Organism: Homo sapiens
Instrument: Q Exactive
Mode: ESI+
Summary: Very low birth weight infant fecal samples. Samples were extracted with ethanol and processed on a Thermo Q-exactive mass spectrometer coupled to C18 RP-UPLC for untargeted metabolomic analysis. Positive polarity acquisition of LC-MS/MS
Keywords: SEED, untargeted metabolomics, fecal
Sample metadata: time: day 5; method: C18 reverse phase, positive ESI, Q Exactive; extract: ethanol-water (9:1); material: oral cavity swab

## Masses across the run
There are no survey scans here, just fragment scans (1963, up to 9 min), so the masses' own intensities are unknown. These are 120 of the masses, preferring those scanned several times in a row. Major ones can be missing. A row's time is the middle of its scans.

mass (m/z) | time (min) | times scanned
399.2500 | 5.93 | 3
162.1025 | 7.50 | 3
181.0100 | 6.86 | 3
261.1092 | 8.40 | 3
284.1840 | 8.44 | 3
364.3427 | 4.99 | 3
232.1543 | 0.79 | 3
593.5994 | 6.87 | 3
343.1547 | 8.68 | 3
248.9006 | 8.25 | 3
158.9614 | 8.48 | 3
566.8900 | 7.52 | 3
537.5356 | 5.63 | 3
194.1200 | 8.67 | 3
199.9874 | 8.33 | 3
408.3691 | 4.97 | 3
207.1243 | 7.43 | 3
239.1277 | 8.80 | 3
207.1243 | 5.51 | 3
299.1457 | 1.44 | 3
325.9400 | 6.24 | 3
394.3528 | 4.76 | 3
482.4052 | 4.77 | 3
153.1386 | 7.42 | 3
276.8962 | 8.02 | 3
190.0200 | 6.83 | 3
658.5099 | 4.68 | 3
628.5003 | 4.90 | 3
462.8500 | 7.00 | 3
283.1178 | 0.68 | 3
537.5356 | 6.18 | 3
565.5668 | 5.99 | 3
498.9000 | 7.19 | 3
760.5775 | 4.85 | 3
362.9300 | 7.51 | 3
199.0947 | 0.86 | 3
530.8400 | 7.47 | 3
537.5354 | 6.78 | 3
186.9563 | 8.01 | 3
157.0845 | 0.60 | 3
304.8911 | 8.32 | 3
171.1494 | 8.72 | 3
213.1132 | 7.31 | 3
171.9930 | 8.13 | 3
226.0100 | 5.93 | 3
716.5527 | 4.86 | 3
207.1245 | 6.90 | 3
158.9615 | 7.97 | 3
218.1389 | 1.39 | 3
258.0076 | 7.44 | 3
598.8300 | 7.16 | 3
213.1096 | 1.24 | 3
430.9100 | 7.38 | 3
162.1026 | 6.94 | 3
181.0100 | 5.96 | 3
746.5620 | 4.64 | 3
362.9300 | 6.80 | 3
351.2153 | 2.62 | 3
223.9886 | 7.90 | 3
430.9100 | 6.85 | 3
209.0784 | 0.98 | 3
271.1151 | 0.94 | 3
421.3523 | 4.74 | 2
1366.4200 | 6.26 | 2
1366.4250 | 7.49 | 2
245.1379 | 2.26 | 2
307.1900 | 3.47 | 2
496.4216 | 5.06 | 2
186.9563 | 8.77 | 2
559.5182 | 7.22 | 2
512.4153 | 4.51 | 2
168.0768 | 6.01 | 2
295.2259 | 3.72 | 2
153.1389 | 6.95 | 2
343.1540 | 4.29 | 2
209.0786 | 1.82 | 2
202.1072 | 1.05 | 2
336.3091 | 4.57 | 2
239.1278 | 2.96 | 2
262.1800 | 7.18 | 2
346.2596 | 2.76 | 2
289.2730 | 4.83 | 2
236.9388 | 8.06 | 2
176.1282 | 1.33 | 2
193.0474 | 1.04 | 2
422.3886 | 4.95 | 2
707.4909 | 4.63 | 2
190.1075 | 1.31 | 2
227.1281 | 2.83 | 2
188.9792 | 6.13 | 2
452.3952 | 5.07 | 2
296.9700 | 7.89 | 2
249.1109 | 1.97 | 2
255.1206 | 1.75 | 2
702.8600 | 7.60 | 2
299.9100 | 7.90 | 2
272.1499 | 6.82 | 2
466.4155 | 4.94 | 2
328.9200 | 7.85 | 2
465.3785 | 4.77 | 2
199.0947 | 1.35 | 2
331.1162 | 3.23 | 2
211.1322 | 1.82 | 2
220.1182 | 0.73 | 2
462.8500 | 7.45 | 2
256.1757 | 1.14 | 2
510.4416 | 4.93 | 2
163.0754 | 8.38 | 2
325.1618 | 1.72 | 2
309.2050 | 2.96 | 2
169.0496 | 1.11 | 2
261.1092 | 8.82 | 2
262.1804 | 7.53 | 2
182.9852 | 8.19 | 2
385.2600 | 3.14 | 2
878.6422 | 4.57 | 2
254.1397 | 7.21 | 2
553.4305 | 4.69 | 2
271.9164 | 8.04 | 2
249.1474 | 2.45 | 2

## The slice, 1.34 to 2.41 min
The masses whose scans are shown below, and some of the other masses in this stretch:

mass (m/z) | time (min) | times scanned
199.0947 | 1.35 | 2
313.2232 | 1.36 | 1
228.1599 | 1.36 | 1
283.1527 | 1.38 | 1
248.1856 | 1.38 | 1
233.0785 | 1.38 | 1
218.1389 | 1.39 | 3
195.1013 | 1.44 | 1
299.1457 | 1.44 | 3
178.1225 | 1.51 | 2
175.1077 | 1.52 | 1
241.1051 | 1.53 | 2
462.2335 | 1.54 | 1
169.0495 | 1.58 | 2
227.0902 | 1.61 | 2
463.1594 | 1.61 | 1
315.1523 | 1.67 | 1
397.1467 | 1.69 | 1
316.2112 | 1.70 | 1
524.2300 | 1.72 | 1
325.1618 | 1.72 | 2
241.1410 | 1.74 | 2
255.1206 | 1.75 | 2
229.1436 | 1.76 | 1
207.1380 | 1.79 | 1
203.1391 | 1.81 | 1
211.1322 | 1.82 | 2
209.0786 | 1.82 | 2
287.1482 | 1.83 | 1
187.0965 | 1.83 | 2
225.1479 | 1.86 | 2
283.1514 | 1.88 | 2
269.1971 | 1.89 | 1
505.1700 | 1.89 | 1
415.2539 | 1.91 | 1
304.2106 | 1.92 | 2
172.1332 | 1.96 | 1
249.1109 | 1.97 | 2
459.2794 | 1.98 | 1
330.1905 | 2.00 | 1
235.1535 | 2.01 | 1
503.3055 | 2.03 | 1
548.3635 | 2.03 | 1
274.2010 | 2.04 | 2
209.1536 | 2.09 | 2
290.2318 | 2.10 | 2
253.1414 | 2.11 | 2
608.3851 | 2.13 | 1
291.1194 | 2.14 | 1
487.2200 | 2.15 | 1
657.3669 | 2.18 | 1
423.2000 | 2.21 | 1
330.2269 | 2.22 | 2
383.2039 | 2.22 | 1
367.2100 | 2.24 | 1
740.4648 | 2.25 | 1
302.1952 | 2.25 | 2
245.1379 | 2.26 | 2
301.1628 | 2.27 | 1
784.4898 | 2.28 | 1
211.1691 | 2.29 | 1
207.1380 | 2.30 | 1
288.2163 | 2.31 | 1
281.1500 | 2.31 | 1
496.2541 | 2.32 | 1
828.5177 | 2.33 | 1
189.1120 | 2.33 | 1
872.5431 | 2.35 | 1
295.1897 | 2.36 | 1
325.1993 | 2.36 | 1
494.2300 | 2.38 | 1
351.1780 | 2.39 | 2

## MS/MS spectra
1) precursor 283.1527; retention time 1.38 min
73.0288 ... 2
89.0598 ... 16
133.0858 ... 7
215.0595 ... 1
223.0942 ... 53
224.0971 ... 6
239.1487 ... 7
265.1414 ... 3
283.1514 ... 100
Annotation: Tentative composition C13H24NaO5+. A better scan would help confirm this. Estimated probability 0.81.
Peak formulas, by exact mass:
  73.0288: C3H5O2+
  89.0598: C4H9O2+
  133.0858: C6H13O3+
  223.0942: C10H16NaO4+ (loss of C3H8O)
  265.1414: C13H22NaO4+ (loss of H2O)
  283.1514: C13H24NaO5+ precursor

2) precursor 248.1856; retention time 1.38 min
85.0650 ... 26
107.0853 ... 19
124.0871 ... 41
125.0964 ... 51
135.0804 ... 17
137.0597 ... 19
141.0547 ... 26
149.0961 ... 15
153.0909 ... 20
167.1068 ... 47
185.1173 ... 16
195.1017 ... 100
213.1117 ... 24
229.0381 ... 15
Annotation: C12H26NO4+; most likely C12H22O4 as [M+NH4]+. No structure assigned. Estimated probability 0.92.
Peak formulas, by exact mass:
  85.0650: C5H9O+
  107.0853: C8H11+
  125.0964: C8H13O+
  135.0804: C9H11O+
  149.0961: C10H13O+
  153.0909: C9H13O2+
  167.1068: C10H15O2+
  185.1173: C10H17O3+

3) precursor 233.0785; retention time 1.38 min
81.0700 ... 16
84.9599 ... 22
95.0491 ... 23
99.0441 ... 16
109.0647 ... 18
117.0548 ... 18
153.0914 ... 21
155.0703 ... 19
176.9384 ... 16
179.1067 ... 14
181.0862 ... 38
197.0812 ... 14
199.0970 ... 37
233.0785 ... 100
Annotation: C11H14NaO4+; most likely C11H14O4 as [M+Na]+. No structure assigned. Estimated probability 0.74.
Peak formulas, by exact mass:
  81.0700: C6H9+
  95.0491: C6H7O+
  99.0441: C5H7O2+
  109.0647: C7H9O+
  117.0548: C5H9O3+
  153.0914: C9H13O2+ (loss of C2HNaO2)
  155.0703: C8H11O3+ (loss of C3H3NaO)
  181.0862: C10H13O3+ (loss of CHNaO)
  197.0812: C10H13O4+ (loss of CHNa)
  233.0785: C11H14NaO4+ precursor

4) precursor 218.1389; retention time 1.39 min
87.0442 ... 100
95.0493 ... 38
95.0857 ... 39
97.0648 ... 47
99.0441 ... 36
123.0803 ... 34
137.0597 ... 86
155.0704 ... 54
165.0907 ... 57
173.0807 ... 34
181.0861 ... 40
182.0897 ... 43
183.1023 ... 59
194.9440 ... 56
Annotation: C10H20NO4+; most likely C10H16O4 as [M+NH4]+. No structure assigned. Estimated probability 0.97.
Peak formulas, by exact mass:
  87.0442: C4H7O2+
  95.0493: C6H7O+
  95.0857: C7H11+
  97.0648: C6H9O+
  99.0441: C5H7O2+
  123.0803: C8H11O+
  137.0597: C8H9O2+
  155.0704: C8H11O3+
  165.0907: C10H13O2+ (loss of 2 H2O + NH3)
  173.0807: C8H13O4+ (loss of C2H7N)
  183.1023: C10H15O3+ (loss of H2O + NH3)

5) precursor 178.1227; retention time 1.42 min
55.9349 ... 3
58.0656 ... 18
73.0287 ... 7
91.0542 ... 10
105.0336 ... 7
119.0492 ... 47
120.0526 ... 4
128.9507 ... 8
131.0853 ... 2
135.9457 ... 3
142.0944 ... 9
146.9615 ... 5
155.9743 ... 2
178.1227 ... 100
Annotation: C11H16NO+; most likely C11H15NO as [M+H]+. No structure assigned. Estimated probability 0.94.
Peak formulas, by exact mass:
  58.0656: C3H8N+
  91.0542: C7H7+ (loss of C4H9NO)
  105.0336: C7H5O+ (loss of C4H11N)
  119.0492: C8H7O+ (loss of C3H9N)
  131.0853: C10H11+ (loss of CH5NO)
  178.1227: C11H16NO+ precursor

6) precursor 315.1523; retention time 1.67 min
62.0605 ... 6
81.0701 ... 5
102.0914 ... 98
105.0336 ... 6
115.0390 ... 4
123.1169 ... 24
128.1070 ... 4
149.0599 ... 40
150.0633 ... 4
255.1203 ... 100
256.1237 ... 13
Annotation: Low-mass fragments fit 123.1169 C9H15+, 81.0701 C6H9+, 62.0605 C2H8NO+. Formula: undetermined. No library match.

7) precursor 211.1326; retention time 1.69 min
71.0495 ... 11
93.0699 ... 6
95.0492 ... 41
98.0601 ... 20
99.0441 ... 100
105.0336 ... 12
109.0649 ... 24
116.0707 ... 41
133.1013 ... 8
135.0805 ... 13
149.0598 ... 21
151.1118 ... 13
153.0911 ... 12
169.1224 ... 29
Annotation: The ion is C12H19O3+. Estimated probability 1.00.
Peak formulas, by exact mass:
  71.0495: C4H7O+
  93.0699: C7H9+
  95.0492: C6H7O+
  99.0441: C5H7O2+
  105.0336: C7H5O+
  109.0649: C7H9O+
  133.1013: C10H13+ (loss of C2H6O3)
  135.0805: C9H11O+ (loss of C3H8O2)
  149.0598: C9H9O2+
  151.1118: C10H15O+ (loss of C2H4O2)
  153.0911: C9H13O2+ (loss of C3H6O)
  169.1224: C10H17O2+ (loss of C2H2O)

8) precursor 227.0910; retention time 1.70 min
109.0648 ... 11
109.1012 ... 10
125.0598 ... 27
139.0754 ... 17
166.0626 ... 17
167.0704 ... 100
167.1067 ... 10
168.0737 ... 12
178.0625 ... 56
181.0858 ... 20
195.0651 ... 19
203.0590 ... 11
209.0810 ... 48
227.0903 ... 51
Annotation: The ion is C11H15O5+. Estimated probability 1.00.
Peak formulas, by exact mass:
  109.0648: C7H9O+
  109.1012: C8H13+
  125.0598: C7H9O2+
  139.0754: C8H11O2+ (loss of C3H4O3)
  166.0626: C9H10O3+•
  167.0704: C9H11O3+ (loss of C2H4O2)
  178.0625: C10H10O3+•
  181.0858: C10H13O3+ (loss of CH2O2)
  195.0651: C10H11O4+ (loss of CH4O)
  209.0810: C11H13O4+ (loss of H2O)
  227.0903: C11H15O5+ precursor

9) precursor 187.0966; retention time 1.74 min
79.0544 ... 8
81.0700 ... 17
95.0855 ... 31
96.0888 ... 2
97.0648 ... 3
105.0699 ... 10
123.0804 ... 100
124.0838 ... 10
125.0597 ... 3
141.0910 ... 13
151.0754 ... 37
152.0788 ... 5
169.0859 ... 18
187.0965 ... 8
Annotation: The ion is C9H15O4+. Estimated probability 1.00.
Peak formulas, by exact mass:
  79.0544: C6H7+
  81.0700: C6H9+
  95.0855: C7H11+ (loss of C2H4O4)
  105.0699: C8H9+
  123.0804: C8H11O+ (loss of CH2O2 + H2O)
  141.0910: C8H13O2+ (loss of CH2O2)
  151.0754: C9H11O2+ (loss of 2 H2O)
  169.0859: C9H13O3+ (loss of H2O)
  187.0965: C9H15O4+ precursor

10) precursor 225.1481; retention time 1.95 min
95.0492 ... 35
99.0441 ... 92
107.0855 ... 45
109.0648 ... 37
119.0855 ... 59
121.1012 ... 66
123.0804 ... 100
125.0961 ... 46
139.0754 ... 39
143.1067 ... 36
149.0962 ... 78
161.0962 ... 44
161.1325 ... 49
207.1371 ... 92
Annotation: The ion is C13H21O3+. Estimated probability 1.00.
Peak formulas, by exact mass:
  95.0492: C6H7O+
  99.0441: C5H7O2+
  107.0855: C8H11+
  109.0648: C7H9O+
  119.0855: C9H11+
  121.1012: C9H13+
  123.0804: C8H11O+
  125.0961: C8H13O+
  139.0754: C8H11O2+ (loss of C5H10O)
  143.1067: C8H15O2+ (loss of C5H6O)
  149.0962: C10H13O+ (loss of C3H8O2)
  161.0962: C11H13O+
  161.1325: C12H17+ (loss of CH2O2 + H2O)
  207.1371: C13H19O2+ (loss of H2O)

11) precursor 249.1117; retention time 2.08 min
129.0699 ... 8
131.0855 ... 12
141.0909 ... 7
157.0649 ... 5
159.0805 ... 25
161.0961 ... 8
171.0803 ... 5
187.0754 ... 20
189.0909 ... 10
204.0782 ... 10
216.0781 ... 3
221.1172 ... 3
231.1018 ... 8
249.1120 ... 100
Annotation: The ion is C14H17O4+. Estimated probability 1.00.
Peak formulas, by exact mass:
  129.0699: C10H9+
  131.0855: C10H11+
  141.0909: C8H13O2+
  157.0649: C11H9O+ (loss of C3H8O3)
  159.0805: C11H11O+ (loss of C3H6O3)
  161.0961: C11H13O+ (loss of C3H4O3)
  171.0803: C12H11O+ (loss of C2H6O3)
  187.0754: C12H11O2+ (loss of C2H6O2)
  189.0909: C12H13O2+ (loss of C2H4O2)
  204.0782: C12H12O3+•
  216.0781: C13H12O3+•
  221.1172: C13H17O3+ (loss of CO)
  231.1018: C14H15O3+ (loss of H2O)
  249.1120: C14H17O4+ precursor

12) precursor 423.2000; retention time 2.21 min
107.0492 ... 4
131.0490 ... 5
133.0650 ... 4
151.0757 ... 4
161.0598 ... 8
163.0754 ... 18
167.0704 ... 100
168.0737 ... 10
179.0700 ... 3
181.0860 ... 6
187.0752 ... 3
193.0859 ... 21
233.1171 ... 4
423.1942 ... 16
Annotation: Tentatively 5,5'-Dimethoxysecoisolariciresinol, COc1cc(CC(CO)C(CO)Cc2cc(OC)c(O)c(OC)c2)cc(OC)c1O (C22H30O8, [M+H]+). Estimated probability 0.56. Class: Dibenzylbutane lignans.
Peak formulas, by exact mass:
  107.0492: C7H7O+
  131.0490: C9H7O+
  133.0650: C9H9O+
  161.0598: C10H9O2+
  163.0754: C10H11O2+
  167.0704: C9H11O3+
  181.0860: C10H13O3+
  193.0859: C11H13O3+
Ranked candidates for C22H30O8 [M+H]+:
  5,5'-Dimethoxysecoisolariciresinol, COc1cc(CC(CO)C(CO)Cc2cc(OC)c(O)c(OC)c2)cc(OC)c1O 0.56
  COc1cc(CC(O)C(O)CC(O)CCc2cc(OC)c(O)c(OC)c2)ccc1O 0.04
  none of these 0.40

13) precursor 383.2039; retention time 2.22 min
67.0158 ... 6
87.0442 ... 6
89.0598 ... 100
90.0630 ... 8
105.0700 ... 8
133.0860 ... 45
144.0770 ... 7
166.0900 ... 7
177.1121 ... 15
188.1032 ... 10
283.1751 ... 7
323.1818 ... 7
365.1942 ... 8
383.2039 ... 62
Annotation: C18H32NaO7+; most likely C18H32O7 as [M+Na]+. No structure assigned. A better scan would help confirm this. Estimated probability 0.73.
Peak formulas, by exact mass:
  67.0158: C2H4NaO+
  87.0442: C4H7O2+
  89.0598: C4H9O2+
  105.0700: C8H9+
  133.0860: C6H13O3+
  177.1121: C8H17O4+
  283.1751: C12H27O7+
  323.1818: C16H28NaO5+ (loss of C2H4O2)
  365.1942: C18H30NaO6+ (loss of H2O)
  383.2039: C18H32NaO7+ precursor

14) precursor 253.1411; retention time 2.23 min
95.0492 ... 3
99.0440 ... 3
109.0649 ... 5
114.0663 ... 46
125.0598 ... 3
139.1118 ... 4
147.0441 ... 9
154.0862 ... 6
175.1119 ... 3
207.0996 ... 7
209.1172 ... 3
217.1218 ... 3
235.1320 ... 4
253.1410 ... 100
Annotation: Tentative composition C12H22NaO4+. Another ion of the same compound would help confirm this.

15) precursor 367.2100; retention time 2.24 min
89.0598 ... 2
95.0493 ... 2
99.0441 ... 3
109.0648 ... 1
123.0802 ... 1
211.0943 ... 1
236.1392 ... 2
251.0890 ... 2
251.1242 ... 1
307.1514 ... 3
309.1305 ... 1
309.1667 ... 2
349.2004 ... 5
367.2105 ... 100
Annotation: C18H32NaO6+; most likely C18H32O6 as [M+Na]+. No structure assigned. A better scan would help confirm this. Estimated probability 0.88.
Peak formulas, by exact mass:
  89.0598: C4H9O2+
  95.0493: C6H7O+
  99.0441: C5H7O2+
  109.0648: C7H9O+
  123.0802: C8H11O+
  211.0943: C9H16NaO4+
  251.0890: C11H16NaO5+
  251.1242: C12H20NaO4+
  307.1514: C15H24NaO5+ (loss of C3H8O)
  309.1305: C14H22NaO6+ (loss of C4H10)
  309.1667: C15H26NaO5+ (loss of C3H6O)
  349.2004: C18H30NaO5+ (loss of H2O)
  367.2105: C18H32NaO6+ precursor

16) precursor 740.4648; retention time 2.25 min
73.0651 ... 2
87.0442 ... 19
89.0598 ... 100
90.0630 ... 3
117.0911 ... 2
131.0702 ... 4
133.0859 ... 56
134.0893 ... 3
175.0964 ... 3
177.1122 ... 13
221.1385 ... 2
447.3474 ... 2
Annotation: Likely HO-PEG16-OH, OCCOCCOCCOCCOCCOCCOCCOCCOCCOCCOCCOCCOCCOCCOCCOCCO (C32H66O17, [M+NH4]+). Estimated probability 0.84.
Peak formulas, by exact mass:
  87.0442: C4H7O2+
  89.0598: C4H9O2+ from *CCOCCO
  131.0702: C6H11O3+
  133.0859: C6H13O3+ from *CCOCCOCCO
  177.1122: C8H17O4+ from *CCOCCOCCOCCO
Ranked candidates for C32H66O17 [M+NH4]+:
  HO-PEG16-OH, OCCOCCOCCOCCOCCOCCOCCOCCOCCOCCOCCOCCOCCOCCOCCOCCO 0.84
  none of these 0.16

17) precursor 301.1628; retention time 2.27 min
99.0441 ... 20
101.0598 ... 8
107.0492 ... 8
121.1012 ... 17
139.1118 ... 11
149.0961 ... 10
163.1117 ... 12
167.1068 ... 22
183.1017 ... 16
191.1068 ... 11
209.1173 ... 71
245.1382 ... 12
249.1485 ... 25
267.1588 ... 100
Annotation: The ion is C15H25O6+. Estimated probability 0.93.
Peak formulas, by exact mass:
  99.0441: C5H7O2+
  101.0598: C5H9O2+
  107.0492: C7H7O+
  121.1012: C9H13+
  139.1118: C9H15O+
  149.0961: C10H13O+
  163.1117: C11H15O+
  167.1068: C10H15O2+
  183.1017: C10H15O3+
  191.1068: C12H15O2+
  209.1173: C12H17O3+ (loss of C3H8O3)
  245.1382: C12H21O5+ (loss of C3H4O)

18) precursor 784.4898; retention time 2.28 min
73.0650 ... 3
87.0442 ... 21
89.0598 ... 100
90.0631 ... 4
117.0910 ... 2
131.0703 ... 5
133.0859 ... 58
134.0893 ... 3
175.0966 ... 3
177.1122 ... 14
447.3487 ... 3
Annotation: Likely HO-PEG17-OH, OCCOCCOCCOCCOCCOCCOCCOCCOCCOCCOCCOCCOCCOCCOCCOCCOCCO (C34H70O18, [M+NH4]+). Estimated probability 0.87.
Peak formulas, by exact mass:
  87.0442: C4H7O2+
  89.0598: C4H9O2+ from *CCOCCO
  131.0703: C6H11O3+
  133.0859: C6H13O3+ from *CCOCCOCCO
  177.1122: C8H17O4+ from *CCOCCOCCOCCO
Ranked candidates for C34H70O18 [M+NH4]+:
  HO-PEG17-OH, OCCOCCOCCOCCOCCOCCOCCOCCOCCOCCOCCOCCOCCOCCOCCOCCOCCO 0.87
  none of these 0.13

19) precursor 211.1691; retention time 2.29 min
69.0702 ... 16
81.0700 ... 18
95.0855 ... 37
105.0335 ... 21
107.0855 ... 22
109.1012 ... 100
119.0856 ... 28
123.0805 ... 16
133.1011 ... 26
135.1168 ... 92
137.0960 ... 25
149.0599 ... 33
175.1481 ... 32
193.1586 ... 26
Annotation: C13H23O2+; most likely C13H22O2 as [M+H]+. No structure assigned. Estimated probability 0.83.
Peak formulas, by exact mass:
  69.0702: C5H9+
  81.0700: C6H9+
  95.0855: C7H11+
  107.0855: C8H11+
  109.1012: C8H13+
  123.0805: C8H11O+ (loss of C5H12O)
  133.1011: C10H13+
  135.1168: C10H15+ (loss of C3H8O2)
  137.0960: C9H13O+ (loss of C4H10O)
  175.1481: C13H19+ (loss of 2 H2O)
  193.1586: C13H21O+ (loss of H2O)

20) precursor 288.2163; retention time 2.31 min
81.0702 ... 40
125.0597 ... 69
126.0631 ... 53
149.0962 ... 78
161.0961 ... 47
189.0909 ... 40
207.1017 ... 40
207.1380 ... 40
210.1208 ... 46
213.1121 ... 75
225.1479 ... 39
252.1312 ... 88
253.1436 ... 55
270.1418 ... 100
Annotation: The ion is C15H30NO4+. A better scan would help confirm this. Estimated probability 0.93.
Peak formulas, by exact mass:
  81.0702: C6H9+
  125.0597: C7H9O2+
  149.0962: C10H13O+
  207.1380: C13H19O2+
  225.1479: C13H21O3+

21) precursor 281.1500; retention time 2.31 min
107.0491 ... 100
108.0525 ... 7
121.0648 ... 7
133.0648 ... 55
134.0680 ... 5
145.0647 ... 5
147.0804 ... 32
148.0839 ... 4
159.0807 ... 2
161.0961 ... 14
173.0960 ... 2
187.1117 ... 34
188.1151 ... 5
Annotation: Candidate ion formulas, none certain: C14H21N2O4+, score 0.52. Top candidate: [M+H]+ of C14H20N2O4. Under C14H21N2O4+: peaks explained: 187.1117 C13H15O+, 161.0961 C11H13O+, 147.0804 C10H11O+, 145.0647 C10H9O+, 133.0648 C9H9O+, 121.0648 C8H9O+, 107.0491 C7H7O+. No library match.

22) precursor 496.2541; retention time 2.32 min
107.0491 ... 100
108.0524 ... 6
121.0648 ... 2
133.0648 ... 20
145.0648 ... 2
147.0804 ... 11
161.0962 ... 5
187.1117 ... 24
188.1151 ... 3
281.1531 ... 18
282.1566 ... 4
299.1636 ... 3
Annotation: [M+NH4]+ of C25H34O9; a weak lead is OCC1OC(OC(CCc2ccc(O)cc2)CC(O)CCc2ccc(O)cc2)C(O)C(O)C1O or something close to it. Estimated probability 0.52.
Peak formulas, by exact mass:
  107.0491: C7H7O+
  133.0648: C9H9O+
  147.0804: C10H11O+
  161.0962: C11H13O+
  187.1117: C13H15O+

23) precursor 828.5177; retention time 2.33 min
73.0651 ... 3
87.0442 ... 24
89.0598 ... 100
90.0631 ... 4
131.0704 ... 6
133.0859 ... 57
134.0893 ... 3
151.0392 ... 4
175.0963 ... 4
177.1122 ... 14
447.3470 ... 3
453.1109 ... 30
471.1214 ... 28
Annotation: Tentatively OCCOCCOCCOCCOCCOCCOCCOCCOCCOCCOCCOCCOCCOCCOCCOCCOCCOCCO (C36H74O19, [M+NH4]+). Estimated probability 0.68. Class: Organooxygen compounds.
Peak formulas, by exact mass:
  87.0442: C4H7O2+
  89.0598: C4H9O2+
  131.0704: C6H11O3+
  133.0859: C6H13O3+
  151.0392: C8H7O3+
  177.1122: C8H17O4+
Ranked candidates for C36H74O19 [M+NH4]+:
  OCCOCCOCCOCCOCCOCCOCCOCCOCCOCCOCCOCCOCCOCCOCCOCCOCCOCCO 0.68
  none of these 0.32

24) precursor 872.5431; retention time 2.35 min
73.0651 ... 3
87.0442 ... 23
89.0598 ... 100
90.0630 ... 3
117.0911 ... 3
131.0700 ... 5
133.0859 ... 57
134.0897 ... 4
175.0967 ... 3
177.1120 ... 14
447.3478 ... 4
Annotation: Likely OCCOCCOCCOCCOCCOCCOCCOCCOCCOCCOCCOCCOCCOCCOCCOCCOCCOCCOCCO (C38H78O20, [M+NH4]+). Estimated probability 0.73. Class: Organooxygen compounds.
Peak formulas, by exact mass:
  87.0442: C4H7O2+
  89.0598: C4H9O2+ from *CCOCCO
  131.0700: C6H11O3+
  133.0859: C6H13O3+ from *CCOCCOCCO
  177.1120: C8H17O4+ from *CCOCCOCCOCCO
Ranked candidates for C38H78O20 [M+NH4]+:
  OCCOCCOCCOCCOCCOCCOCCOCCOCCOCCOCCOCCOCCOCCOCCOCCOCCOCCOCCO 0.73
  none of these 0.27

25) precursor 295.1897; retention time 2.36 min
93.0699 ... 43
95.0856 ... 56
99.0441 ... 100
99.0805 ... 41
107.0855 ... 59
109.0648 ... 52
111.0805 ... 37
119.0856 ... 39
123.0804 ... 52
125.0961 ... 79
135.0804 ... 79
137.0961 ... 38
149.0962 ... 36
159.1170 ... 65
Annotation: C17H27O4+; most likely C17H26O4 as [M+H]+. No structure assigned. Estimated probability 0.82.
Peak formulas, by exact mass:
  93.0699: C7H9+
  95.0856: C7H11+
  99.0441: C5H7O2+
  99.0805: C6H11O+
  107.0855: C8H11+
  109.0648: C7H9O+
  111.0805: C7H11O+
  119.0856: C9H11+
  123.0804: C8H11O+
  125.0961: C8H13O+
  135.0804: C9H11O+
  137.0961: C9H13O+
  149.0962: C10H13O+
  159.1170: C12H15+

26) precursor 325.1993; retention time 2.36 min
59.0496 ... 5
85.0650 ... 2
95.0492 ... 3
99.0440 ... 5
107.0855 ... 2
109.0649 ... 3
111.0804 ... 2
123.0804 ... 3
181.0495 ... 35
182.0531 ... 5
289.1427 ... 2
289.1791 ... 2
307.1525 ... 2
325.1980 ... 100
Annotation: Candidate ion formulas, none certain: C18H29O5+, score 0.74. Under C18H29O5+: peaks explained: 289.1791 C18H25O3+, 181.0495 C9H9O4+, 123.0804 C8H11O+, 111.0804 C7H11O+, 109.0649 C7H9O+, 107.0855 C8H11+, 99.0440 C5H7O2+, 95.0492 C6H7O+, 85.0650 C5H9O+, 59.0496 C3H7O+. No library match.

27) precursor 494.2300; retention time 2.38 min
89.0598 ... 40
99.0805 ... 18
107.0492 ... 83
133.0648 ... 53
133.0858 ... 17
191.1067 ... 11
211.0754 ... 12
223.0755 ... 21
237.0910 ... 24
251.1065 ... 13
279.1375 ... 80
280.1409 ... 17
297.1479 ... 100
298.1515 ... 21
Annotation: Low-mass fragments fit 89.0598 C4H9O2+. Often a marker: 89.0598 (polyethylene glycol unit); isomers are possible. Formula: undetermined. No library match.

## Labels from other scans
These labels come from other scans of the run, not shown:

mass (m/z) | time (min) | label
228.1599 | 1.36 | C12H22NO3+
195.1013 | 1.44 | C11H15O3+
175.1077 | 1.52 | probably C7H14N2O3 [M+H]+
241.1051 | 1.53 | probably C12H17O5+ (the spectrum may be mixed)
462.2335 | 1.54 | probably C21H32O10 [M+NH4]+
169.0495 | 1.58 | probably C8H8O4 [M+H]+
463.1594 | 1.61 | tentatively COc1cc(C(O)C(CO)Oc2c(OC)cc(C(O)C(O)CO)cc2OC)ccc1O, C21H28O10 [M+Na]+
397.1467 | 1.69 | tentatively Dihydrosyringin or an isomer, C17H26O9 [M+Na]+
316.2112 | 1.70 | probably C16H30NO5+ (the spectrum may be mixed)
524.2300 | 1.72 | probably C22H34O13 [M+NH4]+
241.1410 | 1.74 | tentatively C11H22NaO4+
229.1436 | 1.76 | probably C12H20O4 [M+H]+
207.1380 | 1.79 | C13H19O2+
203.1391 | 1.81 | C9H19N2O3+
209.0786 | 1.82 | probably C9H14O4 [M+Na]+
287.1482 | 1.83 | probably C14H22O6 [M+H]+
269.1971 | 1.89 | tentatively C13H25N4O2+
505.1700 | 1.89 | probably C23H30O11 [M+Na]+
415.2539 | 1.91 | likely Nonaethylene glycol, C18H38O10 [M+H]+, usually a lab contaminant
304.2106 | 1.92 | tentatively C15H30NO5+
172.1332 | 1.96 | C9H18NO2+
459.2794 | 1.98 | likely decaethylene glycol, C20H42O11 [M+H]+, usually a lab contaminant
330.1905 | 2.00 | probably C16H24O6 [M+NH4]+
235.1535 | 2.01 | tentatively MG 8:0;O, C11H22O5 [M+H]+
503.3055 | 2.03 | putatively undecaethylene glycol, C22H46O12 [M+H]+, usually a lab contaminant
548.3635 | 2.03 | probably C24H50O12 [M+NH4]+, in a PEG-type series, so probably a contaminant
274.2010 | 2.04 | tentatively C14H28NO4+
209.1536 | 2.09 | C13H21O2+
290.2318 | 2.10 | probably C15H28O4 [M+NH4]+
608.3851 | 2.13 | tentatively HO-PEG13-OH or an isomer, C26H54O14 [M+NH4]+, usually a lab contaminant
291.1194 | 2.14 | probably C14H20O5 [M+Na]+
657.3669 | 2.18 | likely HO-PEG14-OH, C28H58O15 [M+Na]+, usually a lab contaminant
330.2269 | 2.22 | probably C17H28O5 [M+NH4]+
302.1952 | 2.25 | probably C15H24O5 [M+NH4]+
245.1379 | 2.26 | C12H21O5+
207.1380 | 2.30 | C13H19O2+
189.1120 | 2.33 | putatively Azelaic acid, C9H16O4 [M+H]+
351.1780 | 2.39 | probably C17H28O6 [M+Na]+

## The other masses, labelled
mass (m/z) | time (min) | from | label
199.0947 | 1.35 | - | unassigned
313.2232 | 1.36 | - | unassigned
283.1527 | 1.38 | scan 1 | tentatively C13H24NaO5+
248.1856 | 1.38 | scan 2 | probably C12H22O4 [M+NH4]+
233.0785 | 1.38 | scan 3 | probably C11H14O4 [M+Na]+
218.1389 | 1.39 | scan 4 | probably C10H16O4 [M+NH4]+
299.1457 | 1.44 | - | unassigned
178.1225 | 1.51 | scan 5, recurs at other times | probably C11H15NO [M+H]+ (perhaps background, or a peak's tail)
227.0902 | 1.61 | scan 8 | C11H15O5+
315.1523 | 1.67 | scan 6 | unassigned
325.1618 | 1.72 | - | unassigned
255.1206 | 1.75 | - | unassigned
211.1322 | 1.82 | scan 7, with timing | probably [M+H-H2O]+ of the molecule that gives 229.1436 (C12H20O4)
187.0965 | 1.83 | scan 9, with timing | probably [M+H]+ of the molecule that gives 209.0786 (C9H14O4)
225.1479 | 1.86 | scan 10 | C13H21O3+
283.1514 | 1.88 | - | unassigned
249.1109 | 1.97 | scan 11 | C14H17O4+
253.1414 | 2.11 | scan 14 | tentatively C12H22NaO4+
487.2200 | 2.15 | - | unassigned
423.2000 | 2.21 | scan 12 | tentatively 5,5'-Dimethoxysecoisolariciresinol, C22H30O8 [M+H]+
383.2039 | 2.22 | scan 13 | probably C18H32O7 [M+Na]+
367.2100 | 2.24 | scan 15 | probably C18H32O6 [M+Na]+
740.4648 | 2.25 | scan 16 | likely HO-PEG16-OH, C32H66O17 [M+NH4]+, usually a lab contaminant
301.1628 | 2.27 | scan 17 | C15H25O6+
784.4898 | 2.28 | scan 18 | likely HO-PEG17-OH, C34H70O18 [M+NH4]+, usually a lab contaminant
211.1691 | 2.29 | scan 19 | probably C13H22O2 [M+H]+
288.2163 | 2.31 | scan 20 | probably C15H30NO4+
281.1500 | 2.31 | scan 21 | unassigned
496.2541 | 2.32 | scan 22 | tentatively OCC1OC(OC(CCc2ccc(O)cc2)CC(O)CCc2ccc(O)cc2)C(O)C(O)C1O or an isomer, C25H34O9 [M+NH4]+
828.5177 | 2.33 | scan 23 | tentatively OCCOCCOCCOCCOCCOCCOCCOCCOCCOCCOCCOCCOCCOCCOCCOCCOCCOCCO, C36H74O19 [M+NH4]+, usually a lab contaminant
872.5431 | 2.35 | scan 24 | likely OCCOCCOCCOCCOCCOCCOCCOCCOCCOCCOCCOCCOCCOCCOCCOCCOCCOCCOCCO, C38H78O20 [M+NH4]+, usually a lab contaminant
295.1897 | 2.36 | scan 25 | probably C17H26O4 [M+H]+
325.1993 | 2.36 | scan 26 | unassigned
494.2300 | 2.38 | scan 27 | unassigned

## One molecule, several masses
- At 1.76 min, 2 masses probably come from one molecule, C12H20O4: 229.1436 [M+H]+ and 211.1322 [M+H-H2O]+.
- At 1.82 min, 2 masses probably come from one molecule, C9H14O4: 209.0786 [M+Na]+ and 187.0965 [M+H]+.